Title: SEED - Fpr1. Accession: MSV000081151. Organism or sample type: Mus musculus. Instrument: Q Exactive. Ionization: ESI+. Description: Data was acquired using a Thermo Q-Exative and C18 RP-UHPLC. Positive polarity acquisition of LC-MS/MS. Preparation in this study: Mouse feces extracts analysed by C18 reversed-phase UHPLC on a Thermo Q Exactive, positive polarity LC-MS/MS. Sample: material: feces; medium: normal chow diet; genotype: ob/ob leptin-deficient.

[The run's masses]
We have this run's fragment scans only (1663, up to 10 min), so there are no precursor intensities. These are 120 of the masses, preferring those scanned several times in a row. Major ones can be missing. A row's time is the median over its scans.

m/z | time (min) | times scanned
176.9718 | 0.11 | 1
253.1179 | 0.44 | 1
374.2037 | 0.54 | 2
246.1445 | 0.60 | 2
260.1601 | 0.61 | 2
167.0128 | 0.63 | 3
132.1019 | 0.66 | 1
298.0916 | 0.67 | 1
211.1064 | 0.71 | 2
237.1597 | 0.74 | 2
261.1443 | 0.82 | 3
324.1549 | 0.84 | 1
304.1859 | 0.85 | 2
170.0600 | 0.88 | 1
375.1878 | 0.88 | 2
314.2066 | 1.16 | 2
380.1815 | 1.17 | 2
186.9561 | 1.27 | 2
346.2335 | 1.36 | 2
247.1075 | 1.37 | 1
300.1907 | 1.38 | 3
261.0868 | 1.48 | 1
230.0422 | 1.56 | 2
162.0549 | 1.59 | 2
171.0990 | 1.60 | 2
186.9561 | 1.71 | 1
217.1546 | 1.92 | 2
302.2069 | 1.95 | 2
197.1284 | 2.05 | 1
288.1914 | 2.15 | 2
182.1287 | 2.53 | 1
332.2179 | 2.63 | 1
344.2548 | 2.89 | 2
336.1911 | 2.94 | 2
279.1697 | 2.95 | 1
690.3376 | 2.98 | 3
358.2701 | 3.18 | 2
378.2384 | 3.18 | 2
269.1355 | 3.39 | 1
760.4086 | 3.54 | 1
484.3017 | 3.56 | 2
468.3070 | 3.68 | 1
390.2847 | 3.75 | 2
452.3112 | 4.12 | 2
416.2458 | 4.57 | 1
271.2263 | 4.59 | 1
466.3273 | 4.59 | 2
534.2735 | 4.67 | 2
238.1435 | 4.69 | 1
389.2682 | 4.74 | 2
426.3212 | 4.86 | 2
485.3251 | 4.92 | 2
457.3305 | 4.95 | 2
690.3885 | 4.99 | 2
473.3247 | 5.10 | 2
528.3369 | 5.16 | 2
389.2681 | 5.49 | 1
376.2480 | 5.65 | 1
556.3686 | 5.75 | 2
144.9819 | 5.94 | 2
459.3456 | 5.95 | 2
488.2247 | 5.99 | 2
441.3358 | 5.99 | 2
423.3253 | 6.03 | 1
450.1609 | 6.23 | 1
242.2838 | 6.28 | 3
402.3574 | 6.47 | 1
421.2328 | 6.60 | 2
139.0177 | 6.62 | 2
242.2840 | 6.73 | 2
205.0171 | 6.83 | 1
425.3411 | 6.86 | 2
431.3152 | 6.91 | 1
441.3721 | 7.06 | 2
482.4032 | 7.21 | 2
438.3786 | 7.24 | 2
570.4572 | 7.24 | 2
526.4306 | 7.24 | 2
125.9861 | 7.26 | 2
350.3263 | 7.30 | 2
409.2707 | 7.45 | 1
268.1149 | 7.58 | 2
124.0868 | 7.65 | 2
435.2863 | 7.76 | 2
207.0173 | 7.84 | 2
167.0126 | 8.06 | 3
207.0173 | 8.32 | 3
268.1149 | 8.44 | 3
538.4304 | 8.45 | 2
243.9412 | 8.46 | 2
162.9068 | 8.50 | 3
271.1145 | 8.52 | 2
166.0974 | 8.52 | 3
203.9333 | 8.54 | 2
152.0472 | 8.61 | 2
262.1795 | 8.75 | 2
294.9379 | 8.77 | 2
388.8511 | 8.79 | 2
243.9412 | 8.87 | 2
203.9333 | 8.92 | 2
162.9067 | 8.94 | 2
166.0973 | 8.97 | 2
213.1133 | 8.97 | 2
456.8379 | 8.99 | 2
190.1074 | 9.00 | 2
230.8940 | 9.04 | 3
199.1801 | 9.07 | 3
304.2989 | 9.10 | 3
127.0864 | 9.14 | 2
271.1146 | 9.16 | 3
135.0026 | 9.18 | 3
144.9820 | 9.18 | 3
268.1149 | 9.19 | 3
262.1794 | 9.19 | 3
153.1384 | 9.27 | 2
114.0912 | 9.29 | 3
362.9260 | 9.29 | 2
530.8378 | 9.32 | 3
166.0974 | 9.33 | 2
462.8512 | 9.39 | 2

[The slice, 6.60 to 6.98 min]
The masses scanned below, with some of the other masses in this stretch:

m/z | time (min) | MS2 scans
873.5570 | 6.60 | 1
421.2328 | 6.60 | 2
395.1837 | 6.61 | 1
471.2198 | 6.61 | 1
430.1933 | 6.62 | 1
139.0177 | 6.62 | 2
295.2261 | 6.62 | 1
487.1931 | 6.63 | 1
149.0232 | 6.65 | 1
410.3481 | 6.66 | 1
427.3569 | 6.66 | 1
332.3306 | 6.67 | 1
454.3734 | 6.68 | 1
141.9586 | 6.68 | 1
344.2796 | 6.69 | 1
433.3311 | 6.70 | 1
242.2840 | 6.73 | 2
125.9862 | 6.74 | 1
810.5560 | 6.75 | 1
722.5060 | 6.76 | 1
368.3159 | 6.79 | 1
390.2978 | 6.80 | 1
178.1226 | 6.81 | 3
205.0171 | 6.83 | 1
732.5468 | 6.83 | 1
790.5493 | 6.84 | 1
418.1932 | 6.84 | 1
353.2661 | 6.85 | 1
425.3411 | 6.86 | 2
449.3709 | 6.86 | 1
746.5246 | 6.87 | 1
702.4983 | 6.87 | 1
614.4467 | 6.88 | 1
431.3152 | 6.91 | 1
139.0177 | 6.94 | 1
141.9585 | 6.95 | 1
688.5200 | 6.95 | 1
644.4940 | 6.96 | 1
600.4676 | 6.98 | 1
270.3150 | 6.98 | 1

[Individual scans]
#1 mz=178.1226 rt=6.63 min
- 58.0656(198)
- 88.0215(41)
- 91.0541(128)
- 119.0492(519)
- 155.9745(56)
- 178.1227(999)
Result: Ion formula C11H16NO+; adduct and structure open. Confidence 1.00. Likely class: Benzene and substituted derivatives.
Possible structures for C11H16NO [M]+ (probability): (3-formylphenyl)methyl-trimethylazanium, C[N+](C)(C)Cc1cccc(C=O)c1, p=0.34; (2-formylphenyl)methyl-trimethylazanium, C[N+](C)(C)Cc1ccccc1C=O, p=0.27; trimethyl(phenacyl)azanium, C[N+](C)(C)CC(=O)c1ccccc1, p=0.16; (4-formylphenyl)methyl-trimethylazanium, C[N+](C)(C)Cc1ccc(C=O)cc1, p=0.04; something else, p=0.19
Annotated peaks: 58.0656 C3H8N+; 91.0541 C7H7+ (C4H9NO lost); 119.0492 C8H7O+ (C3H9N lost); 178.1227 C11H16NO+ precursor

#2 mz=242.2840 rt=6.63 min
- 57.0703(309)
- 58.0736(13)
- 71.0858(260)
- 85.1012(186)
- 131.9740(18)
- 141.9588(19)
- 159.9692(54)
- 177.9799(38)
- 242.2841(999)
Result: Ion formula C16H36N+; adduct and structure open. Confidence 1.00. Likely class: Organonitrogen compounds.
Annotated peaks: 57.0703 C4H9+; 71.0858 C5H11+; 85.1012 C6H13+; 242.2841 C16H36N+ precursor

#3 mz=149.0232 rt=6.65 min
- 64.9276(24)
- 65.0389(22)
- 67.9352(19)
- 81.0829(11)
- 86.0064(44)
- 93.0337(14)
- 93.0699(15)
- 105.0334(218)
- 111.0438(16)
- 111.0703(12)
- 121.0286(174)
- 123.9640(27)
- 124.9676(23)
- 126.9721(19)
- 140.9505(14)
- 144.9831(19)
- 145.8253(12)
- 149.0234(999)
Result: Ion formula C8H5O3+; adduct and structure open. Confidence 1.00.
Annotated peaks: 65.0389 C5H5+ (C3O3 lost); 93.0337 C6H5O+ (C2O2 lost); 105.0334 C7H5O+ (CO2 lost); 121.0286 C7H5O2+ (CO lost); 149.0234 C8H5O3+ precursor

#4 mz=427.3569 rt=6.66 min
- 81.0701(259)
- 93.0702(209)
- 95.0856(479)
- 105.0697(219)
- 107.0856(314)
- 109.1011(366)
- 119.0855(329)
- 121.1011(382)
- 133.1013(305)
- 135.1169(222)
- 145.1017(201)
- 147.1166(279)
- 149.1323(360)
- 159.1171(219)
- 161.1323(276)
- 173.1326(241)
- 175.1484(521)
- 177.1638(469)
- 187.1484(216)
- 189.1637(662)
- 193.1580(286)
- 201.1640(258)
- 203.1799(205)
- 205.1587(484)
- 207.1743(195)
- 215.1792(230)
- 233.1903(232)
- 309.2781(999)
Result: Ion formula C29H47O2+; adduct and structure open. Confidence 1.00. Likely class: Prenol lipids.
Annotated peaks: 81.0701 C6H9+; 93.0702 C7H9+; 95.0856 C7H11+; 105.0697 C8H9+; 107.0856 C8H11+; 109.1011 C8H13+; 119.0855 C9H11+; 121.1011 C9H13+; 133.1013 C10H13+; 135.1169 C10H15+; 145.1017 C11H13+; 147.1166 C11H15+; 149.1323 C11H17+; 159.1171 C12H15+; 161.1323 C12H17+; 173.1326 C13H17+; 175.1484 C13H19+; 177.1638 C13H21+; 187.1484 C14H19+; 189.1637 C14H21+; 193.1580 C13H21O+; 201.1640 C15H21+; 203.1799 C15H23+; 205.1587 C14H21O+; 207.1743 C14H23O+; 215.1792 C16H23+; 233.1903 C16H25O+; 309.2781 C20H37O2+

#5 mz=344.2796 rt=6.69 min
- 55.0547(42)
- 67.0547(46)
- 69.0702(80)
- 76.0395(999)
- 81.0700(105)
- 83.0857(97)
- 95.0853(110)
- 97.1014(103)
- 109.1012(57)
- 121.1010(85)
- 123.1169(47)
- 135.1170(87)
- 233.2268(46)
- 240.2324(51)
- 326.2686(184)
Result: Ion formula C19H38NO4+; adduct and structure open. Confidence 1.00. Likely class: Carboxylic acids and derivatives.
Annotated peaks: 55.0547 C4H7+; 67.0547 C5H7+; 69.0702 C5H9+; 76.0395 C2H6NO2+; 81.0700 C6H9+; 83.0857 C6H11+; 95.0853 C7H11+; 97.1014 C7H13+; 109.1012 C8H13+; 121.1010 C9H13+; 123.1169 C9H15+; 135.1170 C10H15+; 233.2268 C17H29+; 240.2324 C15H30NO+; 326.2686 C19H36NO3+ (H2O lost)

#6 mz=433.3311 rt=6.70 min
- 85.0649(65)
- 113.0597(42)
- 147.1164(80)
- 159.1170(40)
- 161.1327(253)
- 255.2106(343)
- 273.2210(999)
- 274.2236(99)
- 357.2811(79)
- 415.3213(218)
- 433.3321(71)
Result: Ion formula C27H45O4+; adduct and structure open. Confidence 1.00.
Annotated peaks: 85.0649 C5H9O+; 113.0597 C6H9O2+; 147.1164 C11H15+; 159.1170 C12H15+; 161.1327 C12H17+; 255.2106 C19H27+; 273.2210 C19H29O+; 415.3213 C27H43O3+ (H2O lost); 433.3321 C27H45O4+ precursor

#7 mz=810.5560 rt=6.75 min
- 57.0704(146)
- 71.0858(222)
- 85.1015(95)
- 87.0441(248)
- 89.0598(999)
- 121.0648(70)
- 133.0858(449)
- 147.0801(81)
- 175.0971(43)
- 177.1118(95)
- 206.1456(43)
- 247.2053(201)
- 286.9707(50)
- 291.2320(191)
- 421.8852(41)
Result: Ion C41H80NO14+, likely [M+NH4]+ of C41H76O14; structure open. Confidence 0.93. Likely class: Phenol ethers.
Possible structures for C41H76O14 [M+NH4]+ (probability): CCCCCCCCCc1ccc(OCCOCCOCCOCCOCCOCCOCCOCCOCCOCCOCCOCCOCCO)cc1, p=0.46; CCCCCCC(C)(C)c1ccc(OCCOCCOCCOCCOCCOCCOCCOCCOCCOCCOCCOCCOCCO)cc1, p=0.07; CCC(C)CCC(CC)c1ccc(OCCOCCOCCOCCOCCOCCOCCOCCOCCOCCOCCOCCOCCO)cc1, p=0.05; CCCCCC(C)(CC)c1ccc(OCCOCCOCCOCCOCCOCCOCCOCCOCCOCCOCCOCCOCCO)cc1, p=0.04; something else, p=0.38
Annotated peaks: 57.0704 C4H9+; 71.0858 C5H11+; 85.1015 C6H13+; 87.0441 C4H7O2+; 89.0598 C4H9O2+; 121.0648 C8H9O+; 133.0858 C6H13O3+; 147.0801 C10H11O+; 175.0971 C8H15O4+; 177.1118 C8H17O4+; 247.2053 C17H27O+; 291.2320 C19H31O2+

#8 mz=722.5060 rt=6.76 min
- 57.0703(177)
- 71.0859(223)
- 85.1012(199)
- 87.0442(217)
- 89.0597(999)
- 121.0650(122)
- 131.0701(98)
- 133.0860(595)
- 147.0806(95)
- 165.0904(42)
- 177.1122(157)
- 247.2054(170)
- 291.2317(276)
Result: Tentatively CCCCCCCCCc1ccc(OCCOCCOCCOCCOCCOCCOCCOCCOCCOCCOCCO)cc1 or a related isomer (C37H68O12, [M+NH4]+). Confidence 0.53. Likely class: Phenol ethers.
Possible structures for C37H68O12 [M+NH4]+ (probability): CCCCCCCCCc1ccc(OCCOCCOCCOCCOCCOCCOCCOCCOCCOCCOCCO)cc1, p=0.37; CCCCCCC(C)(C)c1ccc(OCCOCCOCCOCCOCCOCCOCCOCCOCCOCCOCCO)cc1, p=0.11; CCC(C)CCC(CC)c1ccc(OCCOCCOCCOCCOCCOCCOCCOCCOCCOCCOCCO)cc1, p=0.06; something else, p=0.46
Annotated peaks: 57.0703 C4H9+; 71.0859 C5H11+; 85.1012 C6H13+; 87.0442 C4H7O2+; 89.0597 C4H9O2+; 121.0650 C8H9O+; 131.0701 C6H11O3+; 133.0860 C6H13O3+; 147.0806 C10H11O+; 165.0904 C10H13O2+; 177.1122 C8H17O4+; 247.2054 C17H27O+; 291.2317 C19H31O2+

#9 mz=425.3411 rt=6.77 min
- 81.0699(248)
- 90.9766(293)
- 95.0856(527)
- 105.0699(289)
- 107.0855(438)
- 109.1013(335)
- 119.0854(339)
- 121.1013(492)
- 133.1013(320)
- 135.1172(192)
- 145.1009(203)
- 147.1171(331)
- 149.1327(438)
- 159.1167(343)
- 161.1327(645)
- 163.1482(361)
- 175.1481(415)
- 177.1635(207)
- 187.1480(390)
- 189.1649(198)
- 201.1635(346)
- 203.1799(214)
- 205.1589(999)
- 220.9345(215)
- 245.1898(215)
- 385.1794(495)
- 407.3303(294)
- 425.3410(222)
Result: Ion formula C29H45O2+; adduct and structure open. Confidence 1.00.
Annotated peaks: 81.0699 C6H9+; 95.0856 C7H11+; 105.0699 C8H9+; 107.0855 C8H11+; 109.1013 C8H13+; 119.0854 C9H11+; 121.1013 C9H13+; 133.1013 C10H13+; 135.1172 C10H15+; 145.1009 C11H13+; 147.1171 C11H15+; 149.1327 C11H17+; 159.1167 C12H15+; 161.1327 C12H17+; 163.1482 C12H19+; 175.1481 C13H19+; 177.1635 C13H21+; 187.1480 C14H19+; 201.1635 C15H21+; 203.1799 C15H23+; 205.1589 C14H21O+; 245.1898 C17H25O+; 407.3303 C29H43O+ (H2O lost); 425.3410 C29H45O2+ precursor

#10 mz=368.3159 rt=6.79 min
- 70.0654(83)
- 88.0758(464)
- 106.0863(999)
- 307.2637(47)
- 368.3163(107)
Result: Likely the lipid FA 18:2 amide of diethanolamine (C22H41NO3, [M+H]+). Confidence 0.70.
Annotated peaks: 70.0654 C4H8N+; 88.0758 C4H10NO+; 106.0863 C4H12NO2+; 307.2637 C20H35O2+ (C2H7NO lost); 368.3163 C22H42NO3+ precursor

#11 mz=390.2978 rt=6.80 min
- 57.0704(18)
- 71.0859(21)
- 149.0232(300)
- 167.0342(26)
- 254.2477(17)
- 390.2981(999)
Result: Elutes with scan 10, and the two masses fit one molecule, C22H41NO3, as [M+H]+ there and [M+Na]+ here. The ion is then C22H41NNaO3+.

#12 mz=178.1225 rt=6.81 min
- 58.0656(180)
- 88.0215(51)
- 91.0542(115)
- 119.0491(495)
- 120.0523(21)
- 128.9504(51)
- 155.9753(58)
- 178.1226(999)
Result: Ion formula C11H16NO+; adduct and structure open. Confidence 1.00.
Possible structures for C11H16NO [M]+ (probability): (3-formylphenyl)methyl-trimethylazanium, C[N+](C)(C)Cc1cccc(C=O)c1, p=0.34; (2-formylphenyl)methyl-trimethylazanium, C[N+](C)(C)Cc1ccccc1C=O, p=0.27; trimethyl(phenacyl)azanium, C[N+](C)(C)CC(=O)c1ccccc1, p=0.16; (4-formylphenyl)methyl-trimethylazanium, C[N+](C)(C)Cc1ccc(C=O)cc1, p=0.04; something else, p=0.19
Annotated peaks: 58.0656 C3H8N+; 91.0542 C7H7+ (C4H9NO lost); 119.0491 C8H7O+ (C3H9N lost); 178.1226 C11H16NO+ precursor

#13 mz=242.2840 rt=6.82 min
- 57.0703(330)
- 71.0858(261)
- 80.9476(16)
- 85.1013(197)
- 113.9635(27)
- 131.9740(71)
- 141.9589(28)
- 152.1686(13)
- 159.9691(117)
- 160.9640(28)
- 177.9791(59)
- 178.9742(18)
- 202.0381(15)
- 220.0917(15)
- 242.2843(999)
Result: Ion formula C16H36N+; adduct and structure open. Confidence 1.00. Likely class: Organonitrogen compounds.
Annotated peaks: 57.0703 C4H9+; 71.0858 C5H11+; 85.1013 C6H13+; 242.2843 C16H36N+ precursor

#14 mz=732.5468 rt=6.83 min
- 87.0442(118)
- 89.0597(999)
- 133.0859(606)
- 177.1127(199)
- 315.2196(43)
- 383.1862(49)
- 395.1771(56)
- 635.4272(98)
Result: Tentatively CCCCCCCCCCCCOCCOCCOCCOCCOCCOCCOCCOCCOCCOCCOCCOCCO or a related isomer (C36H74O13, [M+NH4]+). Confidence 0.51. Likely class: Organooxygen compounds.
Annotated peaks: 87.0442 C4H7O2+; 89.0597 C4H9O2+; 133.0859 C6H13O3+; 177.1127 C8H17O4+

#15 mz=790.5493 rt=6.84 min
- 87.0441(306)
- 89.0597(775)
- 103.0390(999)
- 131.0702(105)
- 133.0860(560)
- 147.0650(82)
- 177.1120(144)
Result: Ion C38H80NO15+, likely [M+NH4]+ of C38H76O15; structure open. Confidence 0.98. Likely class: Carboxylic acids and derivatives.
Possible structures for C38H76O15 [M+NH4]+ (probability): CCCCCCCCCCCCOCCOCCOCCOCCOCCOCCOCCOCCOCCOCCOCCOCCOCC(=O)O, p=0.44; CCCCCCCCCCCCOCCOCCOC(=O)COCCOCCOCCOCCOCCOCCOCCOCCOCCOCCO (in silico), p=0.05; something else, p=0.51
Annotated peaks: 87.0441 C4H7O2+; 89.0597 C4H9O2+; 103.0390 C4H7O3+; 131.0702 C6H11O3+; 133.0860 C6H13O3+; 147.0650 C6H11O4+; 177.1120 C8H17O4+

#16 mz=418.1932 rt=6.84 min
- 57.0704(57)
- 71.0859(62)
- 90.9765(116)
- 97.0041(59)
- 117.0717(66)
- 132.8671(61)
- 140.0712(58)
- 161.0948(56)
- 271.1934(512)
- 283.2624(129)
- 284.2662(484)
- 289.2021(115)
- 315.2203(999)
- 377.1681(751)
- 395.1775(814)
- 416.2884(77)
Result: By mass alone: 140.0712 C7H10NO2+, 71.0859 C5H11+, 57.0704 C4H9+. No confident formula. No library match.

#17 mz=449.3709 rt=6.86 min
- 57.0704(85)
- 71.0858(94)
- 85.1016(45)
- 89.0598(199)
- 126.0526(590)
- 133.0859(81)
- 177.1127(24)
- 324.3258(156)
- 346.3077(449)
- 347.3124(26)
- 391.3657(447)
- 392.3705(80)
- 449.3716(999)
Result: Tentatively carboxymethyl-dimethyl-[3-(octadecanoylamino)propyl]azanium, CCCCCCCCCCCCCCCCCC(=O)NCCC[N+](C)(C)CC(=O)[O-] or a related isomer (C25H50N2O3, [M+Na]+). Confidence 0.55.
Annotated peaks: 57.0704 C4H9+; 71.0858 C5H11+; 85.1016 C6H13+; 126.0526 C4H9NNaO2+; 324.3258 C21H42NO+; 346.3077 C21H41NNaO+; 391.3657 C23H48N2NaO+ (C2H2O2 lost); 449.3716 C25H50N2NaO3+ precursor

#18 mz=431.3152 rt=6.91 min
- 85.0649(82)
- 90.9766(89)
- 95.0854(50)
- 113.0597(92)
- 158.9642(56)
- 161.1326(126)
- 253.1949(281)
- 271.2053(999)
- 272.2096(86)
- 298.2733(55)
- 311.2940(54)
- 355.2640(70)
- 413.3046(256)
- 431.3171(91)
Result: Ion formula C27H43O4+; adduct and structure open. Confidence 1.00. Likely class: Steroids and steroid derivatives.
Annotated peaks: 85.0649 C5H9O+; 95.0854 C7H11+; 113.0597 C6H9O2+; 161.1326 C12H17+; 253.1949 C19H25+; 271.2053 C19H27O+; 311.2940 C20H39O2+; 355.2640 C24H35O2+ (C3H8O2 lost); 413.3046 C27H41O3+ (H2O lost); 431.3171 C27H43O4+ precursor

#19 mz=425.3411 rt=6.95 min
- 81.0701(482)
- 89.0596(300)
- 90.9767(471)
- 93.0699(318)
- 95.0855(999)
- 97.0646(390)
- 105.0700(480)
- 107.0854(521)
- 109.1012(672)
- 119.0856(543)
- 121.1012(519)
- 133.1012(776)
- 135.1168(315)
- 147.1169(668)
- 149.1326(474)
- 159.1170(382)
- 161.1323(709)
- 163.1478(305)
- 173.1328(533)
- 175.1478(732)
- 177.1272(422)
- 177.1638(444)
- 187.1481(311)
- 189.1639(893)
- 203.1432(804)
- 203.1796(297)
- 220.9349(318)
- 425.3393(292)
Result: Ion formula C29H45O2+; adduct and structure open. Confidence 1.00.
Annotated peaks: 81.0701 C6H9+; 93.0699 C7H9+; 95.0855 C7H11+; 97.0646 C6H9O+; 105.0700 C8H9+; 107.0854 C8H11+; 109.1012 C8H13+; 119.0856 C9H11+; 121.1012 C9H13+; 133.1012 C10H13+; 135.1168 C10H15+; 147.1169 C11H15+; 149.1326 C11H17+; 159.1170 C12H15+; 161.1323 C12H17+; 163.1478 C12H19+; 173.1328 C13H17+; 175.1478 C13H19+; 177.1272 C12H17O+; 177.1638 C13H21+; 187.1481 C14H19+; 189.1639 C14H21+; 203.1432 C14H19O+; 203.1796 C15H23+; 425.3393 C29H45O2+ precursor

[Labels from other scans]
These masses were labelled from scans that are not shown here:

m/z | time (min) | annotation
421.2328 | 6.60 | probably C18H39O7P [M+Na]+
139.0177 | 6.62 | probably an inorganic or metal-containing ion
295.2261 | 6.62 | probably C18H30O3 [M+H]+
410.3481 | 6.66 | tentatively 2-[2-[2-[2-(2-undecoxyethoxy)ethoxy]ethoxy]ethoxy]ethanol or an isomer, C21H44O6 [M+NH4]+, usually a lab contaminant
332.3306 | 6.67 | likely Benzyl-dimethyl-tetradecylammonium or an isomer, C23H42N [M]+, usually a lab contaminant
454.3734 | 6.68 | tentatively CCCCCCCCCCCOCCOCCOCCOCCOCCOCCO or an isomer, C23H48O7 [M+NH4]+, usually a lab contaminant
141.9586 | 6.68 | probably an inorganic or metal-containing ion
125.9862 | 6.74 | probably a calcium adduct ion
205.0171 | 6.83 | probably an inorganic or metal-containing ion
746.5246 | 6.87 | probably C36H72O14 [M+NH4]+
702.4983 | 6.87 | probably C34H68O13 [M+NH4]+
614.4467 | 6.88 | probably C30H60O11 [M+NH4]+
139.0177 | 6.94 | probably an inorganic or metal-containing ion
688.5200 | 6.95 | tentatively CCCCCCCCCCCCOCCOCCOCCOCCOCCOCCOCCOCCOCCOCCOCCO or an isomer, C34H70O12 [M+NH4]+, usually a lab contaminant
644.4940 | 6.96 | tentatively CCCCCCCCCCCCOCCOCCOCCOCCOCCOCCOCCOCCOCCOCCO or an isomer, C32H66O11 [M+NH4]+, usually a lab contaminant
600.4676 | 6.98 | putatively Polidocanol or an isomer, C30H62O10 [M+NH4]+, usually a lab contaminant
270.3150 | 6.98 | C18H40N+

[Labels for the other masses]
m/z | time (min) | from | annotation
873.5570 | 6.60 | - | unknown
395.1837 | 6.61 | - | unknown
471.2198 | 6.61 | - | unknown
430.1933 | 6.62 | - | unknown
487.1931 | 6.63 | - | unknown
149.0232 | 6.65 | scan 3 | C8H5O3+
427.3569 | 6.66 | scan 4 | C29H47O2+
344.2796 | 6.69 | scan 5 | C19H38NO4+
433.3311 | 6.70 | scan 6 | C27H45O4+
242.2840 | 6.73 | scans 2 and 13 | C16H36N+
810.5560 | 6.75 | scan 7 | probably C41H76O14 [M+NH4]+
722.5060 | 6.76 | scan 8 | tentatively CCCCCCCCCc1ccc(OCCOCCOCCOCCOCCOCCOCCOCCOCCOCCOCCO)cc1 or an isomer, C37H68O12 [M+NH4]+, usually a lab contaminant
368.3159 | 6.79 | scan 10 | likely FA 18:2 amide of diethanolamine, C22H41NO3 [M+H]+, usually a lab contaminant
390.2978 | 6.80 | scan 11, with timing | probably [M+Na]+ of the molecule that gives 368.3159 (likely FA 18:2 amide of diethanolamine), usually a lab contaminant
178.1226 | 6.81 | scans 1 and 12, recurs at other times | C11H16NO+ (perhaps background, or a peak's tail)
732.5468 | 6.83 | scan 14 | tentatively CCCCCCCCCCCCOCCOCCOCCOCCOCCOCCOCCOCCOCCOCCOCCOCCO or an isomer, C36H74O13 [M+NH4]+, usually a lab contaminant
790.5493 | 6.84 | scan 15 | probably C38H76O15 [M+NH4]+
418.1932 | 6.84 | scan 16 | unknown
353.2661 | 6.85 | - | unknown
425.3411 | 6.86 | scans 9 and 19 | C29H45O2+
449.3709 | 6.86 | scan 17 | tentatively carboxymethyl-dimethyl-[3-(octadecanoylamino)propyl]azanium or an isomer, C25H50N2O3 [M+Na]+, usually a lab contaminant
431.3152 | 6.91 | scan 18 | C27H43O4+
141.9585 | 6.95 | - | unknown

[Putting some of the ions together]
- At 6.79 min, 2 masses probably come from one molecule, likely FA 18:2 amide of diethanolamine (C22H41NO3), usually a lab contaminant: 368.3159 [M+H]+ and 390.2978 [M+Na]+.